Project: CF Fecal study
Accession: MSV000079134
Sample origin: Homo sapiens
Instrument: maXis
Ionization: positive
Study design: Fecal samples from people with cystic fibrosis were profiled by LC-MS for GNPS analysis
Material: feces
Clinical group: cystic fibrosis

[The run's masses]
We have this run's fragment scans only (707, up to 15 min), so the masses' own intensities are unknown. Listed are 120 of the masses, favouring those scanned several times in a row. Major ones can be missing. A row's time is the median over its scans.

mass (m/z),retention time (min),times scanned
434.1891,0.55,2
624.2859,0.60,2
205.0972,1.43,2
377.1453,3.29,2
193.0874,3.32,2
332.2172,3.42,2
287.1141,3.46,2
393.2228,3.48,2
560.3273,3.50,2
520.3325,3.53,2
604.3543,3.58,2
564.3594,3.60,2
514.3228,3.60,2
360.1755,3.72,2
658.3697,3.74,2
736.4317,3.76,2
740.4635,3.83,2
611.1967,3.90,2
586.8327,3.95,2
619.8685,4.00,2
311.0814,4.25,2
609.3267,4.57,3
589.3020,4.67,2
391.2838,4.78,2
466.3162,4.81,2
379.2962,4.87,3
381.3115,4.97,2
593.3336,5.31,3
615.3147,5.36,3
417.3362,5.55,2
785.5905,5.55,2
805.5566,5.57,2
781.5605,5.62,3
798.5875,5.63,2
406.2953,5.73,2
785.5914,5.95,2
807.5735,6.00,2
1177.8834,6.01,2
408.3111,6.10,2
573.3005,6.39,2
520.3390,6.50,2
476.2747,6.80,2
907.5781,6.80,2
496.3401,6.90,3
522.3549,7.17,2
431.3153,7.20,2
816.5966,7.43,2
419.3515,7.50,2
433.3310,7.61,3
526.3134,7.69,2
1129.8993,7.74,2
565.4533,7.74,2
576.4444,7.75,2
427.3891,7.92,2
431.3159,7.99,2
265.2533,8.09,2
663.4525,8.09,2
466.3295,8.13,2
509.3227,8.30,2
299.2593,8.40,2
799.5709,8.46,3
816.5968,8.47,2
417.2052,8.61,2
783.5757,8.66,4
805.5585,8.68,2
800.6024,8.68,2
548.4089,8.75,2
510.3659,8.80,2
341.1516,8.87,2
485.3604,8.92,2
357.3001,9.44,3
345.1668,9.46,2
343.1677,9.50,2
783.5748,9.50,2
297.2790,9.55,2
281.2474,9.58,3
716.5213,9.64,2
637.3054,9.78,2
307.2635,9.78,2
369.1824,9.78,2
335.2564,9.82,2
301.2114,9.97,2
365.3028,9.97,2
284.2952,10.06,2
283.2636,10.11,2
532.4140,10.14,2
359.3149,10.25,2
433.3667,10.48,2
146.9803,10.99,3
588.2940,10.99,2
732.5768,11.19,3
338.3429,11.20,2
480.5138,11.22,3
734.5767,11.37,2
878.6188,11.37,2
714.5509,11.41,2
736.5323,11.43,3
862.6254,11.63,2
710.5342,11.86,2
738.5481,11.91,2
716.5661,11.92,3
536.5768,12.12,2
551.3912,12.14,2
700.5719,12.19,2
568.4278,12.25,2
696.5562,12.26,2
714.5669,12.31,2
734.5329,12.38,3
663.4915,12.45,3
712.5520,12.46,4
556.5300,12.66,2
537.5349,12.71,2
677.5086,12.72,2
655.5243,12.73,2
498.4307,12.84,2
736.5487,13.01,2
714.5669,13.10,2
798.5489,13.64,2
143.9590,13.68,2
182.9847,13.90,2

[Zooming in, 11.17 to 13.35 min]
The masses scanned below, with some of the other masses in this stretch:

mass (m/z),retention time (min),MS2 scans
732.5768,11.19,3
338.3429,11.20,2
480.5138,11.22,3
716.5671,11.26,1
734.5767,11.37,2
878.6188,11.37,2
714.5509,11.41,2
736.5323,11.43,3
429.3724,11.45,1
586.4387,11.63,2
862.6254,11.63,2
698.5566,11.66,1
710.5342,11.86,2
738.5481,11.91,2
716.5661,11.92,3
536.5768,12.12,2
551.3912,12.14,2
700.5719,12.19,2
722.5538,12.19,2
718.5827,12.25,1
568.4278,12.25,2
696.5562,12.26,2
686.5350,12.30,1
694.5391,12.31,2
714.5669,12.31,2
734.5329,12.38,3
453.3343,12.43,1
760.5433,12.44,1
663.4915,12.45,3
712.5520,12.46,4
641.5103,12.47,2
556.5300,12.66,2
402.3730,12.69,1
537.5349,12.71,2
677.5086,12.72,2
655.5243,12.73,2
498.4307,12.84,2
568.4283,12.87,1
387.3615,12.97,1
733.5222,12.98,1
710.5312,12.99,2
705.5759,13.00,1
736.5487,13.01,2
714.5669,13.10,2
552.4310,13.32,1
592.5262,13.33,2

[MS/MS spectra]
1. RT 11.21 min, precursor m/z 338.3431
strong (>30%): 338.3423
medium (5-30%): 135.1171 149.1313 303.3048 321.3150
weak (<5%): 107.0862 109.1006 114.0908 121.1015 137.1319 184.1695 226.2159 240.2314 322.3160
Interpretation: [M+H]+ of FA 22:1 amide, C22H43NO.
Peaks:
107.0862: C8H11+
109.1006: C8H13+
114.0908: C6H12NO+
121.1015: C9H13+
135.1171: C10H15+
137.1319: C10H17+
149.1313: C11H17+
184.1695: C11H22NO+
226.2159: C14H28NO+
240.2314: C15H30NO+
303.3048: C22H39+
321.3150: C22H41O+
338.3423: C22H44NO+ precursor

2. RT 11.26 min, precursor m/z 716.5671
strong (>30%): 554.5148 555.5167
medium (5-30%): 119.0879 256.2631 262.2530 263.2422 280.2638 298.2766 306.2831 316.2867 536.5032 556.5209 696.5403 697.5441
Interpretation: Likely formula C40H77NO9 ([M+H]+, ion C40H78NO9+).
Peaks:
256.2631: C16H34NO+
262.2530: C18H32N+
280.2638: C18H34NO+
316.2867: C18H38NO3+
536.5032: C34H66NO3+
554.5148: C34H68NO4+

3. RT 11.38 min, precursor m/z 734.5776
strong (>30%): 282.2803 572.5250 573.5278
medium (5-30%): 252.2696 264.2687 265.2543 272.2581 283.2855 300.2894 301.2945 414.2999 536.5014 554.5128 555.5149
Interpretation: Likely formula C40H79NO10 ([M+H]+, ion C40H80NO10+). Class: Sphingolipids.
Peaks:
252.2696: C17H34N+
264.2687: C18H34N+
265.2543: C18H33O+
272.2581: C16H34NO2+
282.2803: C18H36NO+
300.2894: C18H38NO2+
536.5014: C34H66NO3+
554.5128: C34H68NO4+
572.5250: C34H70NO5+

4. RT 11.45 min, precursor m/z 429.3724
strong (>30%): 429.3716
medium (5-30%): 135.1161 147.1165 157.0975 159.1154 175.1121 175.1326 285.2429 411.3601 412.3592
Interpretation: The ion is C29H49O2+.
Peaks:
135.1161: C10H15+
147.1165: C11H15+
175.1121: C12H15O+
411.3601: C29H47O+
429.3716: C29H49O2+ precursor

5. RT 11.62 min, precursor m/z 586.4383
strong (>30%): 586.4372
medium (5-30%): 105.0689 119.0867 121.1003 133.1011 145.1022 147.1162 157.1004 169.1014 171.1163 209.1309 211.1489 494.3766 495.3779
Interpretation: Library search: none. No formula scored well. Low-mass fragments fit 169.1014 C13H13+, 145.1022 C11H13+, 133.1011 C10H13+.

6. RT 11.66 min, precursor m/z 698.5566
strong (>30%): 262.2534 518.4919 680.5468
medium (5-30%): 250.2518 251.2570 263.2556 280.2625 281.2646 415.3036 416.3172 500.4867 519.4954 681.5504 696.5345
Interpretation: Likely formula C40H75NO8 ([M+H]+, ion C40H76NO8+). Class: Sphingolipids.
Peaks:
250.2518: C17H32N+
262.2534: C18H32N+
280.2625: C18H34NO+
415.3036: C23H43O6+
518.4919: C34H64NO2+
680.5468: C40H74NO7+

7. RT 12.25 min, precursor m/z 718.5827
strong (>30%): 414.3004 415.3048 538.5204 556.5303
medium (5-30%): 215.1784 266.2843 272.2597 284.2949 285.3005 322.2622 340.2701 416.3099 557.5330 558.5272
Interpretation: Likely formula C40H79NO9 ([M+H]+, ion C40H80NO9+). Class: Sphingolipids.
Peaks:
215.1784: C16H23+
266.2843: C18H36N+
272.2597: C16H34NO2+
284.2949: C18H38NO+
415.3048: C23H43O6+
538.5204: C34H68NO3+
556.5303: C34H70NO4+
558.5272: C37H68NO2+

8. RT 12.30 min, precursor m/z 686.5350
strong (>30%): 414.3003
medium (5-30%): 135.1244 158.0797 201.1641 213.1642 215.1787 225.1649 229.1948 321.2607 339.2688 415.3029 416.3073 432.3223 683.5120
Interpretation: Likely formula C42H71NO6 ([M+H]+, ion C42H72NO6+). Class: Steroids and steroid derivatives.
Peaks:
201.1641: C15H21+
213.1642: C16H21+
215.1787: C16H23+
225.1649: C17H21+
229.1948: C17H25+
339.2688: C24H35O+
414.3003: C26H40NO3+

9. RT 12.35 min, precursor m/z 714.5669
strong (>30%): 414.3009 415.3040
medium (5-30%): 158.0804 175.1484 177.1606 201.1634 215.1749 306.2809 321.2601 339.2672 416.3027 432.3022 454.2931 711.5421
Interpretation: Likely formula C44H75NO6 ([M+H]+, ion C44H76NO6+). Class: Steroids and steroid derivatives.
Peaks:
158.0804: C7H12NO3+
175.1484: C13H19+
201.1634: C15H21+
306.2809: C20H36NO+
339.2672: C24H35O+
414.3009: C26H40NO3+
Ranked candidates for C44H75NO6 [M+H]+:
14% CCCCCCCCC=CCCCCCCCC(=O)OC1CCC2(C)C(CCC3C2CC(O)C2(C)C(C(C)CCC(=O)NCC(=O)O)CCC32)C1 (in silico)
86% other

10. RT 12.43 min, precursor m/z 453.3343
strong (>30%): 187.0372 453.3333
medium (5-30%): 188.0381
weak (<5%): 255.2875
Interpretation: The ion is C28H46NaO3+. Another ion of the same compound would help confirm this.
Peaks:
187.0372: C9H8NaO3+
453.3333: C28H46NaO3+ precursor

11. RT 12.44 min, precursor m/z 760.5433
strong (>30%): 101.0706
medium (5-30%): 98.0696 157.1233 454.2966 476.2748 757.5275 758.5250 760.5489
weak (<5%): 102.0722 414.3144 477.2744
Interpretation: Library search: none. No formula scored well. Low-mass fragments fit 157.1233 C9H17O2+, 101.0706 C4H9N2O+.

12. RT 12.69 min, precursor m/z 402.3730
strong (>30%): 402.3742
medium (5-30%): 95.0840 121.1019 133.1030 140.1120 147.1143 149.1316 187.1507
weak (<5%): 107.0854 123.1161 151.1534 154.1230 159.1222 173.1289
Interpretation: The ion is C27H48NO+.

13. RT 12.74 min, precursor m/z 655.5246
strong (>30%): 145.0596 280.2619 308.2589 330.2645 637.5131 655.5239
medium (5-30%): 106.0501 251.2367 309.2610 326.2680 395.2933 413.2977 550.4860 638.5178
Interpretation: Likely formula C37H70N2O7 ([M+H]+, ion C37H71N2O7+). Class: Carboxylic acids and derivatives.
Peaks:
106.0501: C3H8NO3+
145.0596: C5H9N2O3+
251.2367: C17H31O+
280.2619: C18H34NO+
308.2589: C19H34NO2+
326.2680: C19H36NO3+
330.2645: C18H36NO4+
395.2933: C22H39N2O4+
550.4860: C34H64NO4+
637.5131: C37H69N2O6+
638.5178: C37H70N2O6+•
655.5239: C37H71N2O7+ precursor
Ranked candidates for C37H70N2O7 [M+H]+:
49% CC(C)CCCCCCCCCCCC(=O)OC(CCCCCCCCCCCC(C)C)CC(=O)NCC(=O)NC(CO)C(=O)O
5% NAGlySer 15:0/17:0, CCCCCCCCCCCCCCC(=O)OC(CCCCCCCC)CCCCCCCC(=O)NCC(=O)NC(CO)C(=O)O
46% other

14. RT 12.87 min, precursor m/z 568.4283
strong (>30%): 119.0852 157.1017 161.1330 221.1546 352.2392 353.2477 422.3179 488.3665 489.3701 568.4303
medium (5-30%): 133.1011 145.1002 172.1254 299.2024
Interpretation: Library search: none. No formula scored well. Low-mass fragments fit 161.1330 C12H17+, 157.1017 C12H13+, 133.1011 C10H13+, 119.0852 C9H11+.

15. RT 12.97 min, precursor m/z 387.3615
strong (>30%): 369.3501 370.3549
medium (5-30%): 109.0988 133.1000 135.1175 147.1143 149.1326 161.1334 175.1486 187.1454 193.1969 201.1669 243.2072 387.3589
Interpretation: The ion is C27H47O+. Class: Steroids and steroid derivatives.
Peaks:
133.1000: C10H13+
135.1175: C10H15+
149.1326: C11H17+
161.1334: C12H17+
175.1486: C13H19+
369.3501: C27H45+
387.3589: C27H47O+ precursor
Ranked candidates for C27H46O [M+H]+:
11% zymostenol, CC(C)CCCC(C)C1CCC2C3=C(CCC21C)C1(C)CCC(O)CC1CC3
9% Doristerol, CC(C)CCCC(C)C1CCC2=C3CCC4CC(O)CCC4(C)C3CCC21C
8% CC(C)CCCC(C)C1CCC2C3CC(O)C45CC4CCC5(C)C3CCC12C
7% CC(C)CCCC(C)C1CCC2C(=CC=C3CC(O)CCC3C)CCCC21C
3% CC(C)CCCC(C)C1CCC2C3=C(CCC21C)C1(C)C(O)CCCC1CC3
62% other

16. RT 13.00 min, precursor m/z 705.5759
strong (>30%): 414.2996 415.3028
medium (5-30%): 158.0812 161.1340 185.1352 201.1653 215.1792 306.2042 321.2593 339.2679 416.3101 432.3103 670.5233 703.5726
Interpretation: Best ion formula, uncertain: C42H77N2O6+. Class: Steroids and steroid derivatives. Another ion of the same compound would help confirm this.
Peaks:
158.0812: C7H12NO3+
215.1792: C16H23+
321.2593: C24H33+
339.2679: C24H35O+
432.3103: C26H42NO4+

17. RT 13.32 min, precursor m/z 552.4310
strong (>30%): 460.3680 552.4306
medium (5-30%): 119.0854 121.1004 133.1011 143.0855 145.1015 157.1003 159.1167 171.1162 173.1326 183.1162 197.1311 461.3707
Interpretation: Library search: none. No formula scored well. Low-mass fragments fit 173.1326 C13H17+, 159.1167 C12H15+, 145.1015 C11H13+, 143.0855 C11H11+, 133.1011 C10H13+, 119.0854 C9H11+.

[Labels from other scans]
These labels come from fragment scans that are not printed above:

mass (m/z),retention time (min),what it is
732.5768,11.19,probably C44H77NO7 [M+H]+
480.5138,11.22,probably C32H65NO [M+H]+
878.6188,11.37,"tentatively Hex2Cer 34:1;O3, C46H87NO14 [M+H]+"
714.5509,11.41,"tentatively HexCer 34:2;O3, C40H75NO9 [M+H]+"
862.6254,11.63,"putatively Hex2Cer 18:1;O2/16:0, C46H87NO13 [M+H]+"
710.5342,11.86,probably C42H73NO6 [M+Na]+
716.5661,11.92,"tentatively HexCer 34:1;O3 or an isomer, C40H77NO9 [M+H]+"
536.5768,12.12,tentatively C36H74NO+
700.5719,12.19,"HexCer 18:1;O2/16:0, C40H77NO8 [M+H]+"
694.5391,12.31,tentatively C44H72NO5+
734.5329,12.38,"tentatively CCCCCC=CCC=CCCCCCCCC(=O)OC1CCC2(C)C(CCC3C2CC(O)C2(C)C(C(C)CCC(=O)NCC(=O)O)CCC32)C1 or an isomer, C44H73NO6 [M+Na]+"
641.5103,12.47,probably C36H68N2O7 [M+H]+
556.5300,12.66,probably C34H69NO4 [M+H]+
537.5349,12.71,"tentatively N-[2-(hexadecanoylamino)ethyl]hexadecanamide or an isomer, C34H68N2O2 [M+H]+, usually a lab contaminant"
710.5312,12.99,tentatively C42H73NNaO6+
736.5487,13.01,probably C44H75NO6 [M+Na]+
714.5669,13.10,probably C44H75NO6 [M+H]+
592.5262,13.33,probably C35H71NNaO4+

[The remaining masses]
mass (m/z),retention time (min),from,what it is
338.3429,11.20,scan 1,"FA 22:1 amide, C22H43NO [M+H]+, usually a lab contaminant"
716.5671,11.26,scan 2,probably C40H77NO9 [M+H]+
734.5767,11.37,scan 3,probably C40H79NO10 [M+H]+
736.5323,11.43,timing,probably [M+Na]+ of the molecule that gives 714.5509 (tentatively HexCer 34:2;O3)
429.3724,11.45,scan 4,C29H49O2+
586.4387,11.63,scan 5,no label
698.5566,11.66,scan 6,probably C40H75NO8 [M+H]+
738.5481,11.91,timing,probably [M+Na]+ of the molecule that gives 716.5661 (tentatively HexCer 34:1;O3 or an isomer)
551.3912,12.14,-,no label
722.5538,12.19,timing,probably [M+Na]+ of the molecule that gives 700.5719 (HexCer 18:1;O2/16:0)
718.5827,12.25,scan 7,probably C40H79NO9 [M+H]+
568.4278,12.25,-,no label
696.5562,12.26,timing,probably [M+H-H2O]+ of the molecule that gives 714.5669 (C44H75NO6)
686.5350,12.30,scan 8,probably C42H71NO6 [M+H]+
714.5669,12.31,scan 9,probably C44H75NO6 [M+H]+
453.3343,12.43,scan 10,probably C28H46NaO3+
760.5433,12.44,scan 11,no label
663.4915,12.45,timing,probably [M+Na]+ of the molecule that gives 641.5103 (C36H68N2O7)
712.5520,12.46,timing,probably [M+H]+ of the molecule that gives 734.5329 (C44H73NO6)
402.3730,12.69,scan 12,probably C27H48NO+
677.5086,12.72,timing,probably [M+Na]+ of the molecule that gives 655.5243 (C37H70N2O7)
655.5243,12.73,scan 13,probably C37H70N2O7 [M+H]+
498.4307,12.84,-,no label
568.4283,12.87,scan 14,no label
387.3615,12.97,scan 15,C27H47O+
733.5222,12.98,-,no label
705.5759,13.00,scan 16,tentatively C42H77N2O6+
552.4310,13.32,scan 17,no label

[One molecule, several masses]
- At 11.41 min, 2 masses probably come from one molecule, tentatively HexCer 34:2;O3 (C40H75NO9): 714.5509 [M+H]+ and 736.5323 [M+Na]+.
- At 11.92 min, 2 masses probably come from one molecule, tentatively HexCer 34:1;O3 or an isomer (C40H77NO9): 716.5661 [M+H]+ and 738.5481 [M+Na]+.
- At 12.19 min, 2 masses probably come from one molecule, HexCer 18:1;O2/16:0 (C40H77NO8): 700.5719 [M+H]+ and 722.5538 [M+Na]+.
- At 12.31 min, 2 masses probably come from one molecule, C44H75NO6: 714.5669 [M+H]+ and 696.5562 [M+H-H2O]+.
- At 12.38 min, 2 masses probably come from one molecule, tentatively CCCCCC=CCC=CCCCCCCCC(=O)OC1CCC2(C)C(CCC3C2CC(O)C2(C)C(C(C)CCC(=O)NCC(=O)O)CCC32)C1 or an isomer (C44H73NO6): 734.5329 [M+Na]+ and 712.5520 [M+H]+.
- At 12.47 min, 2 masses probably come from one molecule, C36H68N2O7: 641.5103 [M+H]+ and 663.4915 [M+Na]+.
- At 12.73 min, 2 masses probably come from one molecule, C37H70N2O7: 655.5243 [M+H]+ and 677.5086 [M+Na]+.